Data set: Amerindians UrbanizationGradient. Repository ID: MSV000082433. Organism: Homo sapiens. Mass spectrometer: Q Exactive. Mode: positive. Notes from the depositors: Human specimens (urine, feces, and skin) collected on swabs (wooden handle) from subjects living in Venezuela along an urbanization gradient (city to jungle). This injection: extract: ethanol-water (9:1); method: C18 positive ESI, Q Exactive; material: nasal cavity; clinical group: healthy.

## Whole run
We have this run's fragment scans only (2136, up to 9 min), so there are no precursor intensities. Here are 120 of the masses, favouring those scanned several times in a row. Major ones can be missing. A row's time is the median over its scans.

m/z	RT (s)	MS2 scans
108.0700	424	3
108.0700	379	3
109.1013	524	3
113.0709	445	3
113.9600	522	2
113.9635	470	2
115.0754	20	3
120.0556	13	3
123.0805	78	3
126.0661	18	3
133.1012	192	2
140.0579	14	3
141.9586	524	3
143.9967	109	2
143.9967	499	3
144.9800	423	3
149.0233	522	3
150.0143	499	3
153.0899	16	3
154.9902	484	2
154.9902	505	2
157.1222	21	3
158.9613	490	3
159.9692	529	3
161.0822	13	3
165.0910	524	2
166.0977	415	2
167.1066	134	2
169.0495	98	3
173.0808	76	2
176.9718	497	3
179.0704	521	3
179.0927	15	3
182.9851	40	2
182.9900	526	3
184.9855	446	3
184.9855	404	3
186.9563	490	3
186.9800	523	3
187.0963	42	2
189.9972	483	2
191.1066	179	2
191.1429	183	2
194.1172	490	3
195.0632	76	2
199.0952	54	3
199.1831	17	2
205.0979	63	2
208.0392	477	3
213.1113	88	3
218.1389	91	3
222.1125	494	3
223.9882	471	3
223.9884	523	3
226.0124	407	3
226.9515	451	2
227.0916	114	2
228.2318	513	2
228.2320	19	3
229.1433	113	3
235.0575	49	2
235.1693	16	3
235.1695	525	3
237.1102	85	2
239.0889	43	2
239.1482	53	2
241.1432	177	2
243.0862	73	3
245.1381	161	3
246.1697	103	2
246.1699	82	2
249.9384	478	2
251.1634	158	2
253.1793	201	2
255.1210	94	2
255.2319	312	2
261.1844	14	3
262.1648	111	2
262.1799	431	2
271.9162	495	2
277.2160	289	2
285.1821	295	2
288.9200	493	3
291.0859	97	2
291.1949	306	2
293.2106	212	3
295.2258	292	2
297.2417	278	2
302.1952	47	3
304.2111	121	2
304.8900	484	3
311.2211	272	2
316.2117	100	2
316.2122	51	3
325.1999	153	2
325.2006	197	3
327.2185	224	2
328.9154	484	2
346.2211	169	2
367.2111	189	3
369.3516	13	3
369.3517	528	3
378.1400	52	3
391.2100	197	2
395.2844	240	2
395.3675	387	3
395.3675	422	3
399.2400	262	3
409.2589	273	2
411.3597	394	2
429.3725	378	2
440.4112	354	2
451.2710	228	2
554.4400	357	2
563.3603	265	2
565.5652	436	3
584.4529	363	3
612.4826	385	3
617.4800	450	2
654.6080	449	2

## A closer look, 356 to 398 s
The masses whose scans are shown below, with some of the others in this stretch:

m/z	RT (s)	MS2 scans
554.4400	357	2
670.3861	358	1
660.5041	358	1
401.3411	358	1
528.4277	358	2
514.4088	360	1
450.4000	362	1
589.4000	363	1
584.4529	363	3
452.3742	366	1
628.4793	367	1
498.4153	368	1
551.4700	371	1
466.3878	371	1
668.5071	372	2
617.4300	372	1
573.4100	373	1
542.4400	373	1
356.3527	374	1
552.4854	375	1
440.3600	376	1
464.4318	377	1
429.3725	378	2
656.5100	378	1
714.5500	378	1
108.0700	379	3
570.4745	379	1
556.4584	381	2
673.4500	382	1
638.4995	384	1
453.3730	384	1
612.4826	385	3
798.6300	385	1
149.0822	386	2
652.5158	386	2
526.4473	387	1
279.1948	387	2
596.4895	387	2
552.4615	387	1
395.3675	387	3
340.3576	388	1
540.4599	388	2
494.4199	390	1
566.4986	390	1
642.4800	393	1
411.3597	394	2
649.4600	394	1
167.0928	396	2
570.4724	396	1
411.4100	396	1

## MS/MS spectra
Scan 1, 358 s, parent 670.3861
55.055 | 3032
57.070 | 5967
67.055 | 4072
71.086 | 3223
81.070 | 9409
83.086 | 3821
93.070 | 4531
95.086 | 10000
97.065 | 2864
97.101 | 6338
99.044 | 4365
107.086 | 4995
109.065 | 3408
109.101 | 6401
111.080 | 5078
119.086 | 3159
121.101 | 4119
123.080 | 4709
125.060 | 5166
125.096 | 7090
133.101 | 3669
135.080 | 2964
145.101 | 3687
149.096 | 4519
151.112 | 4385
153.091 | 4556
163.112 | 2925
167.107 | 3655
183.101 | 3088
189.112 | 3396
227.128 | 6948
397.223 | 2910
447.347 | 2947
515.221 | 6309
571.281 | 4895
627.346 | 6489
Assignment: Low-mass fragments fit 167.107 C10H15O2+, 163.112 C11H15O+, 151.112 C10H15O+, 149.096 C10H13O+, 145.101 C11H13+, 125.060 C7H9O2+, 119.086 C9H11+, 109.101 C8H13+, 109.065 C7H9O+, 107.086 C8H11+, 99.044 C5H7O2+, 97.101 C7H13+, 97.065 C6H9O+, 95.086 C7H11+, 93.070 C7H9+, 83.086 C6H11+, 81.070 C6H9+, 71.086 C5H11+, 67.055 C5H7+, 57.070 C4H9+, 55.055 C4H7+. Ranked ion formulas (unconfirmed): C38H57NO7P+, score 0.17. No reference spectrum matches.

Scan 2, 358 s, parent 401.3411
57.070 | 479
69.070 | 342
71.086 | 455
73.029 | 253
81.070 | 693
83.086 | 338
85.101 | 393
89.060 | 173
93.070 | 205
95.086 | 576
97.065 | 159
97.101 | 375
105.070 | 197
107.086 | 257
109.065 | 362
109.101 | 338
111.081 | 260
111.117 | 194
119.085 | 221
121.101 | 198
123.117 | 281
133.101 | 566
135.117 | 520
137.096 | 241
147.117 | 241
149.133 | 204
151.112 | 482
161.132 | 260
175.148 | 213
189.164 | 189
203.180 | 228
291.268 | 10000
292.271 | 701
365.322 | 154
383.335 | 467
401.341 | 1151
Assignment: Likely formula C27H44O2 ([M+H]+, ion C27H45O2+). Likely class: Steroids and steroid derivatives.
Fragment ions: m/z 57.070 C4H9+; m/z 71.086 C5H11+; m/z 81.070 C6H9+; m/z 95.086 C7H11+; m/z 135.117 C10H15+; m/z 151.112 C10H15O+; m/z 291.268 C20H35O+; m/z 401.341 C27H45O2+ (precursor)

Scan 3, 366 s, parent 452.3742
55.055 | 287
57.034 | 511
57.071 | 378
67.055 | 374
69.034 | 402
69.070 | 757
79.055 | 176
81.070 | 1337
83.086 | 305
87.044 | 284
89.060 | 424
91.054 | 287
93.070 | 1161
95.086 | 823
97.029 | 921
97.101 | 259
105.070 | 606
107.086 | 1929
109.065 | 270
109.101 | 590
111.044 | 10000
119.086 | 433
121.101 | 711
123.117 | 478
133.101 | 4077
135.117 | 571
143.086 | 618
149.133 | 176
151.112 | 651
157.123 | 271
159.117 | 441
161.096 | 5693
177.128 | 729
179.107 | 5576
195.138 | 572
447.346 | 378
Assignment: Tentative composition C27H50NO4+.
Fragment ions: m/z 57.034 C3H5O+; m/z 69.034 C4H5O+; m/z 69.070 C5H9+; m/z 81.070 C6H9+; m/z 93.070 C7H9+; m/z 95.086 C7H11+; m/z 97.029 C5H5O2+; m/z 105.070 C8H9+; m/z 107.086 C8H11+; m/z 109.101 C8H13+; m/z 111.044 C6H7O2+; m/z 119.086 C9H11+; m/z 123.117 C9H15+; m/z 135.117 C10H15+; m/z 143.086 C11H11+; m/z 151.112 C10H15O+; m/z 159.117 C12H15+; m/z 161.096 C11H13O+; m/z 177.128 C12H17O+; m/z 179.107 C11H15O2+; m/z 195.138 C12H19O2+

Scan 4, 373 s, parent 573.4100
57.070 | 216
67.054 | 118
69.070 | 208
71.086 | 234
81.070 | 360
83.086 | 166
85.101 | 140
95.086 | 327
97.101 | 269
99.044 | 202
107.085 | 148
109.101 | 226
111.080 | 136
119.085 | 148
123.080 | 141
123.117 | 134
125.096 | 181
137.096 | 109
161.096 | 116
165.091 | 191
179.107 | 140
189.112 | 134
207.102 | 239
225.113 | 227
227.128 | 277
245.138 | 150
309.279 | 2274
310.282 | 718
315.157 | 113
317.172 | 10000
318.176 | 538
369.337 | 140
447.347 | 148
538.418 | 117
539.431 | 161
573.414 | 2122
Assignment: Likely formula C33H58O6 ([M+Na]+, ion C33H58NaO6+). A better scan would help confirm this.
Fragment ions: m/z 309.279 C20H37O2+; m/z 317.172 C17H26NaO4+; m/z 573.414 C33H58NaO6+ (precursor)

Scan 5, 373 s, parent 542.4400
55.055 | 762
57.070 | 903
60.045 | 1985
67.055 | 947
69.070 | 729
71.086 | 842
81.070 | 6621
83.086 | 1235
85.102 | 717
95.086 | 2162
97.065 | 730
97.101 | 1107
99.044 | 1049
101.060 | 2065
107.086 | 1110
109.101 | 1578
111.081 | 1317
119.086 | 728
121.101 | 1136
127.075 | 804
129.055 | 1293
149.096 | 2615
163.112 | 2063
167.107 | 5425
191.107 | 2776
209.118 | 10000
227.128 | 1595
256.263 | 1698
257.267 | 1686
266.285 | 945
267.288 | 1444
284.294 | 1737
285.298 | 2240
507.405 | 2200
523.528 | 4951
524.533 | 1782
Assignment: Likely formula C31H56O6 ([M+NH4]+, ion C31H60NO6+). A better scan would help confirm this.
Fragment ions: m/z 55.055 C4H7+; m/z 57.070 C4H9+; m/z 67.055 C5H7+; m/z 69.070 C5H9+; m/z 71.086 C5H11+; m/z 81.070 C6H9+; m/z 83.086 C6H11+; m/z 85.102 C6H13+; m/z 95.086 C7H11+; m/z 97.065 C6H9O+; m/z 97.101 C7H13+; m/z 99.044 C5H7O2+; m/z 101.060 C5H9O2+; m/z 107.086 C8H11+; m/z 109.101 C8H13+; m/z 111.081 C7H11O+; m/z 119.086 C9H11+; m/z 127.075 C7H11O2+; m/z 129.055 C6H9O3+; m/z 149.096 C10H13O+; m/z 163.112 C11H15O+; m/z 167.107 C10H15O2+; m/z 191.107 C12H15O2+; m/z 209.118 C12H17O3+; m/z 227.128 C12H19O4+; m/z 256.263 C16H34NO+; m/z 266.285 C18H36N+; m/z 284.294 C18H38NO+; m/z 507.405 C31H55O5+

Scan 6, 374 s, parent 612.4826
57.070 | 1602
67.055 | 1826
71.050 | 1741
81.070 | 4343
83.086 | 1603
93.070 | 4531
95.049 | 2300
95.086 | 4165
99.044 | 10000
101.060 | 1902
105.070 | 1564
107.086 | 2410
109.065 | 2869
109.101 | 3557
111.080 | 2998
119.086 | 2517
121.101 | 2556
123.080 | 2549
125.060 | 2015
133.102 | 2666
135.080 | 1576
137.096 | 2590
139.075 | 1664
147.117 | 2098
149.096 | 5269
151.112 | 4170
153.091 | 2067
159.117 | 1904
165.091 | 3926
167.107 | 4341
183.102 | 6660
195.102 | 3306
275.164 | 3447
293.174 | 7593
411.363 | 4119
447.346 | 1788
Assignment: Tentative composition C35H66NO7+.
Fragment ions: m/z 57.070 C4H9+; m/z 67.055 C5H7+; m/z 71.050 C4H7O+; m/z 81.070 C6H9+; m/z 83.086 C6H11+; m/z 93.070 C7H9+; m/z 95.049 C6H7O+; m/z 95.086 C7H11+; m/z 99.044 C5H7O2+; m/z 101.060 C5H9O2+; m/z 105.070 C8H9+; m/z 107.086 C8H11+; m/z 109.065 C7H9O+; m/z 109.101 C8H13+; m/z 111.080 C7H11O+; m/z 119.086 C9H11+; m/z 125.060 C7H9O2+; m/z 137.096 C9H13O+; m/z 139.075 C8H11O2+; m/z 147.117 C11H15+; m/z 149.096 C10H13O+; m/z 151.112 C10H15O+; m/z 153.091 C9H13O2+; m/z 159.117 C12H15+; m/z 165.091 C10H13O2+; m/z 167.107 C10H15O2+; m/z 183.102 C10H15O3+; m/z 195.102 C11H15O3+; m/z 275.164 C17H23O3+; m/z 293.174 C17H25O4+

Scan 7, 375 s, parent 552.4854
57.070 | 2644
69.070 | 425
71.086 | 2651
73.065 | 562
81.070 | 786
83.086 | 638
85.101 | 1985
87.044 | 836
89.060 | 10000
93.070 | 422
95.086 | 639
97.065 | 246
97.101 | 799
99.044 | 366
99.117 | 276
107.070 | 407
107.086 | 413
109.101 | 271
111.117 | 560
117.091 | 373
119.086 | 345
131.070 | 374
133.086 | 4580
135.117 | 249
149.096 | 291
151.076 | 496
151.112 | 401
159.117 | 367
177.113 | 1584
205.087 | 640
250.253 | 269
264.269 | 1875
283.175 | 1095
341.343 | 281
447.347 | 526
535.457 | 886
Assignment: Likely formula C30H62O7 ([M+NH4]+, ion C30H66NO7+).
Chance of each structure for C30H62O7 [M+NH4]+: CCCCCCCCCCCCCCCCCCOCCOCCOCCOCCOCCOCCO (0.38); not listed (0.62)
Fragment ions: m/z 57.070 C4H9+; m/z 69.070 C5H9+; m/z 71.086 C5H11+; m/z 73.065 C4H9O+; m/z 81.070 C6H9+; m/z 83.086 C6H11+; m/z 85.101 C6H13+; m/z 87.044 C4H7O2+; m/z 93.070 C7H9+; m/z 95.086 C7H11+; m/z 97.101 C7H13+; m/z 107.070 C4H11O3+; m/z 107.086 C8H11+; m/z 111.117 C8H15+; m/z 151.076 C9H11O2+; m/z 151.112 C10H15O+; m/z 264.269 C18H34N+; m/z 283.175 C12H27O7+; m/z 535.457 C30H63O7+

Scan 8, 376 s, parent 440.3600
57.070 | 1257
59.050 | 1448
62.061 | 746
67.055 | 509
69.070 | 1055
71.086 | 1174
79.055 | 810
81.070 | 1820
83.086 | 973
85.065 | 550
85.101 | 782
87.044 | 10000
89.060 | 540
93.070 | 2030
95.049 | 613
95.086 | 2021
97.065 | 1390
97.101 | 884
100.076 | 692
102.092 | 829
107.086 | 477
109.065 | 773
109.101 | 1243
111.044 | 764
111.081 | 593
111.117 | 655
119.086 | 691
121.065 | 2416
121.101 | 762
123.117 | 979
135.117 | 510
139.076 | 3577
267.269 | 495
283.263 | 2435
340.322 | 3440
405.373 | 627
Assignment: Low-mass fragments fit 135.117 C10H15+, 123.117 C9H15+, 121.065 C8H9O+, 119.086 C9H11+, 111.117 C8H15+, 111.081 C7H11O+, 109.101 C8H13+, 109.065 C7H9O+, 102.092 C5H12NO+, 100.076 C5H10NO+, 97.101 C7H13+, 97.065 C6H9O+, 95.086 C7H11+, 95.049 C6H7O+, 93.070 C7H9+, 89.060 C4H9O2+, 87.044 C4H7O2+, 85.101 C6H13+, 85.065 C5H9O+, 83.086 C6H11+, 81.070 C6H9+, 79.055 C6H7+, 71.086 C5H11+, 69.070 C5H9+, 67.055 C5H7+, 62.061 C2H8NO+, 59.050 C3H7O+, 57.070 C4H9+. No confident formula. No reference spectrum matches.

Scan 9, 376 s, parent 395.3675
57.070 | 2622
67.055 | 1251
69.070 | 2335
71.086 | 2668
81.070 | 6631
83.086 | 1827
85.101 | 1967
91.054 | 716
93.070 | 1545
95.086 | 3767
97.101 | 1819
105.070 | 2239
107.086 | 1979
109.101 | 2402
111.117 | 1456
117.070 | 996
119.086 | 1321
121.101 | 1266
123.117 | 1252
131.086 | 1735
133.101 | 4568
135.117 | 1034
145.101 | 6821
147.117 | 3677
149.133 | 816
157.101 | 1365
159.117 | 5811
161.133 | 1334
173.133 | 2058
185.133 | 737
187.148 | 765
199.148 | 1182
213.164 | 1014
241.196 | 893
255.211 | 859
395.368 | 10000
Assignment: Likely formula C29H50O2 ([M+H-2H2O]+, ion C29H47+). Likely class: Steroids and steroid derivatives.
Fragment ions: m/z 57.070 C4H9+; m/z 67.055 C5H7+; m/z 69.070 C5H9+; m/z 71.086 C5H11+; m/z 81.070 C6H9+; m/z 83.086 C6H11+; m/z 85.101 C6H13+; m/z 91.054 C7H7+; m/z 93.070 C7H9+; m/z 95.086 C7H11+; m/z 97.101 C7H13+; m/z 105.070 C8H9+; m/z 107.086 C8H11+; m/z 109.101 C8H13+; m/z 111.117 C8H15+; m/z 117.070 C9H9+; m/z 119.086 C9H11+; m/z 123.117 C9H15+; m/z 131.086 C10H11+; m/z 135.117 C10H15+; m/z 145.101 C11H13+; m/z 147.117 C11H15+; m/z 149.133 C11H17+; m/z 157.101 C12H13+; m/z 159.117 C12H15+; m/z 161.133 C12H17+; m/z 173.133 C13H17+; m/z 185.133 C14H17+; m/z 187.148 C14H19+; m/z 199.148 C15H19+; m/z 213.164 C16H21+; m/z 241.196 C18H25+; m/z 255.211 C19H27+; m/z 395.368 C29H47+ (precursor)

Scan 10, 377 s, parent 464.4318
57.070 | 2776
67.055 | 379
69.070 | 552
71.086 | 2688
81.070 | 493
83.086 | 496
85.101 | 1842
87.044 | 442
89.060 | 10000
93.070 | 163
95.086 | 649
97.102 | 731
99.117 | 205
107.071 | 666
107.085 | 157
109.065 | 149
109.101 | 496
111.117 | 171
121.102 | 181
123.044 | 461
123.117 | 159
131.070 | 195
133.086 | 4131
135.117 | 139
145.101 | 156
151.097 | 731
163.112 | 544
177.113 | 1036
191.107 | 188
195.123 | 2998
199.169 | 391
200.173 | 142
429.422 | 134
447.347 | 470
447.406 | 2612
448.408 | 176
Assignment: Likely formula C26H54O5 ([M+NH4]+, ion C26H58NO5+).
Chance of each structure for C26H54O5 [M+NH4]+: 2-[2-[2-(2-octadecoxyethoxy)ethoxy]ethoxy]ethanol, CCCCCCCCCCCCCCCCCCOCCOCCOCCOCCO (0.46); not listed (0.54)
Fragment ions: m/z 57.070 C4H9+; m/z 69.070 C5H9+; m/z 71.086 C5H11+; m/z 81.070 C6H9+; m/z 83.086 C6H11+; m/z 85.101 C6H13+; m/z 87.044 C4H7O2+; m/z 95.086 C7H11+; m/z 97.102 C7H13+; m/z 107.071 C4H11O3+; m/z 109.101 C8H13+; m/z 151.097 C6H15O4+; m/z 163.112 C11H15O+; m/z 195.123 C8H19O5+; m/z 447.406 C26H55O5+

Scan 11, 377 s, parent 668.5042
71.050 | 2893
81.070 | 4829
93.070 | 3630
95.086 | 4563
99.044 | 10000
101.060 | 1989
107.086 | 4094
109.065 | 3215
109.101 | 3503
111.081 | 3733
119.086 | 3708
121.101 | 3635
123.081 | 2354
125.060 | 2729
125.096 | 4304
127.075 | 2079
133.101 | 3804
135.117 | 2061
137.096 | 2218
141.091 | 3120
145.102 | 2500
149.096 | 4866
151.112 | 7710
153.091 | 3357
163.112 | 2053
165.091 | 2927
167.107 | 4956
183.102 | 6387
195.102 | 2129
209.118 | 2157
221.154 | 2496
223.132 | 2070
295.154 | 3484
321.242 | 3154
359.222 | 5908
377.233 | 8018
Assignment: Low-mass fragments fit 163.112 C11H15O+, 151.112 C10H15O+, 149.096 C10H13O+, 145.102 C11H13+, 141.091 C8H13O2+, 135.117 C10H15+, 125.060 C7H9O2+, 119.086 C9H11+, 111.081 C7H11O+, 109.101 C8H13+, 109.065 C7H9O+, 107.086 C8H11+, 101.060 C5H9O2+, 99.044 C5H7O2+, 95.086 C7H11+, 93.070 C7H9+, 81.070 C6H9+, 71.050 C4H7O+. No confident formula. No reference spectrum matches.

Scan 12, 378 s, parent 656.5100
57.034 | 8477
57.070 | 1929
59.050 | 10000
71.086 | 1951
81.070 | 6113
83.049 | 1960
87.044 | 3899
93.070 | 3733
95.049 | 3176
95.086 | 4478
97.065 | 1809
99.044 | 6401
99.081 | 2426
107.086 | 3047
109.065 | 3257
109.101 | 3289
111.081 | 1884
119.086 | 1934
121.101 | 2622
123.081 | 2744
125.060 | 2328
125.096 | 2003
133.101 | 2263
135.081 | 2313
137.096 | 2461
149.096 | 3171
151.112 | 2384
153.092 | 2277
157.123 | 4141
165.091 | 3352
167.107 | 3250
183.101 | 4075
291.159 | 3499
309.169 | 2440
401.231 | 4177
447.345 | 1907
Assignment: [M+NH4]+ of C37H66O8; a weak lead is Squamostatin-A, CCCCCCC(O)CCCC(O)C1CCC(C(O)CCC(O)C2CCC(CCCCCCCCCC3=CC(C)OC3=O)O2)O1 or something close to it. Likely class: Fatty Acyls.
Fragment ions: m/z 57.034 C3H5O+; m/z 57.070 C4H9+; m/z 59.050 C3H7O+; m/z 71.086 C5H11+; m/z 81.070 C6H9+; m/z 83.049 C5H7O+; m/z 87.044 C4H7O2+; m/z 93.070 C7H9+; m/z 95.049 C6H7O+; m/z 95.086 C7H11+; m/z 97.065 C6H9O+; m/z 99.044 C5H7O2+; m/z 99.081 C6H11O+; m/z 107.086 C8H11+; m/z 109.065 C7H9O+; m/z 109.101 C8H13+; m/z 111.081 C7H11O+; m/z 119.086 C9H11+; m/z 125.060 C7H9O2+; m/z 137.096 C9H13O+; m/z 149.096 C10H13O+; m/z 151.112 C10H15O+; m/z 153.092 C9H13O2+; m/z 157.123 C9H17O2+; m/z 165.091 C10H13O2+; m/z 167.107 C10H15O2+; m/z 183.101 C10H15O3+; m/z 291.159 C17H23O4+; m/z 309.169 C17H25O5+

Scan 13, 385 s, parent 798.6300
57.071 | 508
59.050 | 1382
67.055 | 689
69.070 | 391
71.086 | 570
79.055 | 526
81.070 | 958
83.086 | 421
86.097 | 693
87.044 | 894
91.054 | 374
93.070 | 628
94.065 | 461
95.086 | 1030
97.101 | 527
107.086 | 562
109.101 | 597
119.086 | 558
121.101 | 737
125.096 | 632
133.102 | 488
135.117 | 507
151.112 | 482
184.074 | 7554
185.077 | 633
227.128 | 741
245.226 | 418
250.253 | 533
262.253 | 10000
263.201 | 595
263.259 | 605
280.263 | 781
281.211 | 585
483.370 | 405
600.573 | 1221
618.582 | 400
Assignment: Low-mass fragments fit 135.117 C10H15+, 119.086 C9H11+, 109.101 C8H13+, 107.086 C8H11+, 97.101 C7H13+, 95.086 C7H11+, 93.070 C7H9+, 87.044 C4H7O2+, 86.097 C5H12N+, 81.070 C6H9+, 79.055 C6H7+, 71.086 C5H11+, 67.055 C5H7+, 59.050 C3H7O+, 57.071 C4H9+. No confident formula. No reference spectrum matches.

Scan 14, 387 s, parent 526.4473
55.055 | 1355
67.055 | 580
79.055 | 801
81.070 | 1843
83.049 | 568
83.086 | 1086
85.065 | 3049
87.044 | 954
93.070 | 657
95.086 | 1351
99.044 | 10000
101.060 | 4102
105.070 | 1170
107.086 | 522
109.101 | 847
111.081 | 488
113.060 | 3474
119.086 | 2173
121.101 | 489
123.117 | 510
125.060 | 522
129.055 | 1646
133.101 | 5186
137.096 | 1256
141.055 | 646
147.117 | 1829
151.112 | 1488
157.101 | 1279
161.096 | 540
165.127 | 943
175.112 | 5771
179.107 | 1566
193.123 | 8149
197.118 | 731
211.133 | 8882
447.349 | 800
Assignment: Precursor ion composition C31H60NO5+; no structure assigned.
Fragment ions: m/z 55.055 C4H7+; m/z 67.055 C5H7+; m/z 79.055 C6H7+; m/z 81.070 C6H9+; m/z 83.049 C5H7O+; m/z 83.086 C6H11+; m/z 85.065 C5H9O+; m/z 87.044 C4H7O2+; m/z 93.070 C7H9+; m/z 95.086 C7H11+; m/z 99.044 C5H7O2+; m/z 101.060 C5H9O2+; m/z 105.070 C8H9+; m/z 107.086 C8H11+; m/z 109.101 C8H13+; m/z 111.081 C7H11O+; m/z 113.060 C6H9O2+; m/z 119.086 C9H11+; m/z 123.117 C9H15+; m/z 125.060 C7H9O2+; m/z 129.055 C6H9O3+; m/z 137.096 C9H13O+; m/z 141.055 C7H9O3+; m/z 147.117 C11H15+; m/z 151.112 C10H15O+; m/z 157.101 C12H13+; m/z 161.096 C11H13O+; m/z 165.127 C11H17O+; m/z 175.112 C12H15O+; m/z 179.107 C11H15O2+; m/z 193.123 C12H17O2+; m/z 197.118 C11H17O3+; m/z 211.133 C12H19O3+

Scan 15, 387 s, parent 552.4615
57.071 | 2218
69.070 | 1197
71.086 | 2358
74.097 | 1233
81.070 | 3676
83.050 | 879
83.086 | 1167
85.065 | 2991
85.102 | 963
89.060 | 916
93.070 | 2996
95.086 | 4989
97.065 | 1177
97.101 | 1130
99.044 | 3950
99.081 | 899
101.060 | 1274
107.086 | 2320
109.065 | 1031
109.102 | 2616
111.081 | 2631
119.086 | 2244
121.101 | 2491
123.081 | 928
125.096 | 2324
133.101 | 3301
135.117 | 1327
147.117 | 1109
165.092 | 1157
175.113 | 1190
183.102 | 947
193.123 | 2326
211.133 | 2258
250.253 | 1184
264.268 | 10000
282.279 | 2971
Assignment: Precursor ion composition C33H62NO5+; no structure assigned.
Fragment ions: m/z 57.071 C4H9+; m/z 69.070 C5H9+; m/z 71.086 C5H11+; m/z 81.070 C6H9+; m/z 83.050 C5H7O+; m/z 83.086 C6H11+; m/z 85.065 C5H9O+; m/z 85.102 C6H13+; m/z 93.070 C7H9+; m/z 95.086 C7H11+; m/z 97.065 C6H9O+; m/z 97.101 C7H13+; m/z 99.044 C5H7O2+; m/z 99.081 C6H11O+; m/z 101.060 C5H9O2+; m/z 107.086 C8H11+; m/z 109.065 C7H9O+; m/z 109.102 C8H13+; m/z 111.081 C7H11O+; m/z 119.086 C9H11+; m/z 135.117 C10H15+; m/z 147.117 C11H15+; m/z 165.092 C10H13O2+; m/z 175.113 C12H15O+; m/z 183.102 C10H15O3+; m/z 193.123 C12H17O2+; m/z 211.133 C12H19O3+; m/z 250.253 C17H32N+; m/z 264.268 C18H34N+; m/z 282.279 C18H36NO+

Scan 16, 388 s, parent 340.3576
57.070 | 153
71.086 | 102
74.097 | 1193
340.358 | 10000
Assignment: Likely formula C22H45NO ([M+H]+, ion C22H46NO+). Likely class: Fatty Acyls.
Chance of each structure for C22H45NO [M+H]+: N,N-diethyloctadecanamide, CCCCCCCCCCCCCCCCCC(=O)N(CC)CC (0.49); not listed (0.51)
Fragment ions: m/z 57.070 C4H9+; m/z 71.086 C5H11+; m/z 74.097 C4H12N+; m/z 340.358 C22H46NO+ (precursor)

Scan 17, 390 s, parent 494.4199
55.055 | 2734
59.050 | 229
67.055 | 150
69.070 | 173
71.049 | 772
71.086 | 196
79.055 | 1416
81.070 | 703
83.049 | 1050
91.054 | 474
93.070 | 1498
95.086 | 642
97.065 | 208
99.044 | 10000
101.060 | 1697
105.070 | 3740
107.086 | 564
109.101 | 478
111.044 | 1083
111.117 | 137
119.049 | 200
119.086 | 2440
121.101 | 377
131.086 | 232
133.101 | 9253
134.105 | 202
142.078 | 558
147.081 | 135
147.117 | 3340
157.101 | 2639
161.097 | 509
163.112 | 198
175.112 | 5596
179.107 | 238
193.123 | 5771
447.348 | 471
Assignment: Tentative composition C30H56NO4+.
Fragment ions: m/z 55.055 C4H7+; m/z 71.049 C4H7O+; m/z 79.055 C6H7+; m/z 81.070 C6H9+; m/z 83.049 C5H7O+; m/z 91.054 C7H7+; m/z 93.070 C7H9+; m/z 95.086 C7H11+; m/z 99.044 C5H7O2+; m/z 101.060 C5H9O2+; m/z 105.070 C8H9+; m/z 107.086 C8H11+; m/z 109.101 C8H13+; m/z 111.044 C6H7O2+; m/z 119.086 C9H11+; m/z 147.117 C11H15+; m/z 157.101 C12H13+; m/z 161.097 C11H13O+; m/z 175.112 C12H15O+; m/z 193.123 C12H17O2+

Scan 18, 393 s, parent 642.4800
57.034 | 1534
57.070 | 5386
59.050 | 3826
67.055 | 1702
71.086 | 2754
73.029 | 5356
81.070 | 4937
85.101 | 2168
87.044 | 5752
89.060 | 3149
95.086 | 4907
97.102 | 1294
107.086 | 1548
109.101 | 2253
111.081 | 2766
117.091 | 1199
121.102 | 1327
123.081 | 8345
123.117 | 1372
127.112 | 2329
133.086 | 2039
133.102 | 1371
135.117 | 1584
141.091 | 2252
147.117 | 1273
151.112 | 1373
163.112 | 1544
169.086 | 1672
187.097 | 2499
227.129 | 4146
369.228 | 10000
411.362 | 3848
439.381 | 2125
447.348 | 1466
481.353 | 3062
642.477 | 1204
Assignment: Likely formula C32H64O11 ([M+NH4]+, ion C32H68NO11+). A better scan would help confirm this.
Chance of each structure for C32H64O11 [M+NH4]+: CCCCCCCCCCCCCOCCOCCOCCOCCOCCOCCOCCOCCOCCOC=O (in silico) (0.12); CCCCCCCCCCCCCOCCOCCOCCOCCOCCOCCOCCOCCOCCC(=O)O (0.04); not listed (0.84)
Fragment ions: m/z 57.034 C3H5O+; m/z 57.070 C4H9+; m/z 59.050 C3H7O+; m/z 67.055 C5H7+; m/z 71.086 C5H11+; m/z 73.029 C3H5O2+; m/z 81.070 C6H9+; m/z 85.101 C6H13+; m/z 87.044 C4H7O2+; m/z 89.060 C4H9O2+; m/z 95.086 C7H11+; m/z 97.102 C7H13+; m/z 107.086 C8H11+; m/z 109.101 C8H13+; m/z 111.081 C7H11O+; m/z 117.091 C6H13O2+; m/z 123.117 C9H15+; m/z 127.112 C8H15O+; m/z 135.117 C10H15+; m/z 141.091 C8H13O2+; m/z 147.117 C11H15+; m/z 151.112 C10H15O+; m/z 163.112 C11H15O+; m/z 169.086 C9H13O3+; m/z 187.097 C9H15O4+; m/z 227.129 C12H19O4+; m/z 642.477 C32H68NO11+ (precursor)

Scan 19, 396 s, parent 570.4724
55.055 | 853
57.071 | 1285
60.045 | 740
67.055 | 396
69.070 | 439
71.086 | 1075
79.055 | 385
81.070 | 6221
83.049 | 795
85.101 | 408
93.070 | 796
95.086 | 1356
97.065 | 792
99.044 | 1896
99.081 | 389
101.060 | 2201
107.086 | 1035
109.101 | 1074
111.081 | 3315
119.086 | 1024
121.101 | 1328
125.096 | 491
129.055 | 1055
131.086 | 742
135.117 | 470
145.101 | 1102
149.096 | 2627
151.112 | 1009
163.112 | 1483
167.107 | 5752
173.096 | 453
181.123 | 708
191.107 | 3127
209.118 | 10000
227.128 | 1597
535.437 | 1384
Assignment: Tentative composition C33H64NO6+. Another ion of the same compound would help confirm this.
Fragment ions: m/z 55.055 C4H7+; m/z 57.071 C4H9+; m/z 69.070 C5H9+; m/z 71.086 C5H11+; m/z 81.070 C6H9+; m/z 83.049 C5H7O+; m/z 85.101 C6H13+; m/z 93.070 C7H9+; m/z 95.086 C7H11+; m/z 97.065 C6H9O+; m/z 99.044 C5H7O2+; m/z 101.060 C5H9O2+; m/z 107.086 C8H11+; m/z 109.101 C8H13+; m/z 111.081 C7H11O+; m/z 119.086 C9H11+; m/z 129.055 C6H9O3+; m/z 131.086 C10H11+; m/z 135.117 C10H15+; m/z 145.101 C11H13+; m/z 149.096 C10H13O+; m/z 151.112 C10H15O+; m/z 163.112 C11H15O+; m/z 167.107 C10H15O2+; m/z 173.096 C12H13O+; m/z 181.123 C11H17O2+; m/z 191.107 C12H15O2+; m/z 209.118 C12H17O3+; m/z 227.128 C12H19O4+; m/z 535.437 C33H59O5+

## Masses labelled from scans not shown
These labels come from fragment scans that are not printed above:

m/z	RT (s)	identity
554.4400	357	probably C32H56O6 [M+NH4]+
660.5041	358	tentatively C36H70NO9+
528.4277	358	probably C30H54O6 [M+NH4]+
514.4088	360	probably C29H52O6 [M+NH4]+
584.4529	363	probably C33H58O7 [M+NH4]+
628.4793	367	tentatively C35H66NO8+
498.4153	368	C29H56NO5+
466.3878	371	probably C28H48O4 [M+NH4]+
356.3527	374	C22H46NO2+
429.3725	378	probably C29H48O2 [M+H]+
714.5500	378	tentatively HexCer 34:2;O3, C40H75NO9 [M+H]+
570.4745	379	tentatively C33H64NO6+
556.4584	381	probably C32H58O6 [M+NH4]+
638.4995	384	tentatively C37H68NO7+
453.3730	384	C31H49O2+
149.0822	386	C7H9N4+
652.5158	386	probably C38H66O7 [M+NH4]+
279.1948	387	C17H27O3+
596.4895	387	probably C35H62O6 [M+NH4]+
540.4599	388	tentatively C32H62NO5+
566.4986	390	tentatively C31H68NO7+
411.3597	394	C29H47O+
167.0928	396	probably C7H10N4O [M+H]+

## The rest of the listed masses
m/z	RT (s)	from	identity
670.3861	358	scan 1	unassigned
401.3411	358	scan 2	probably C27H44O2 [M+H]+
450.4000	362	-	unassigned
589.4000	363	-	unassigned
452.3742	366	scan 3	tentatively C27H50NO4+
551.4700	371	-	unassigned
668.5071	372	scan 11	unassigned
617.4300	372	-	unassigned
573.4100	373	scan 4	probably C33H58O6 [M+Na]+
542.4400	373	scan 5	probably C31H56O6 [M+NH4]+
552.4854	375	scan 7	probably C30H62O7 [M+NH4]+
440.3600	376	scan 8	unassigned
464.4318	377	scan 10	probably C26H54O5 [M+NH4]+
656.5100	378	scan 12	tentatively Squamostatin-A or an isomer, C37H66O8 [M+NH4]+
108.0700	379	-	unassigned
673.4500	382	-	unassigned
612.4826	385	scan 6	tentatively C35H66NO7+
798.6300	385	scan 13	unassigned
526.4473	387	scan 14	C31H60NO5+
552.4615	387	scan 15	C33H62NO5+
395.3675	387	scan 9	probably C29H50O2 [M+H-2H2O]+
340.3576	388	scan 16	probably C22H45NO [M+H]+
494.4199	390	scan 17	tentatively C30H56NO4+
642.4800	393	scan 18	probably C32H64O11 [M+NH4]+
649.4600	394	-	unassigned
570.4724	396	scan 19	tentatively C33H64NO6+
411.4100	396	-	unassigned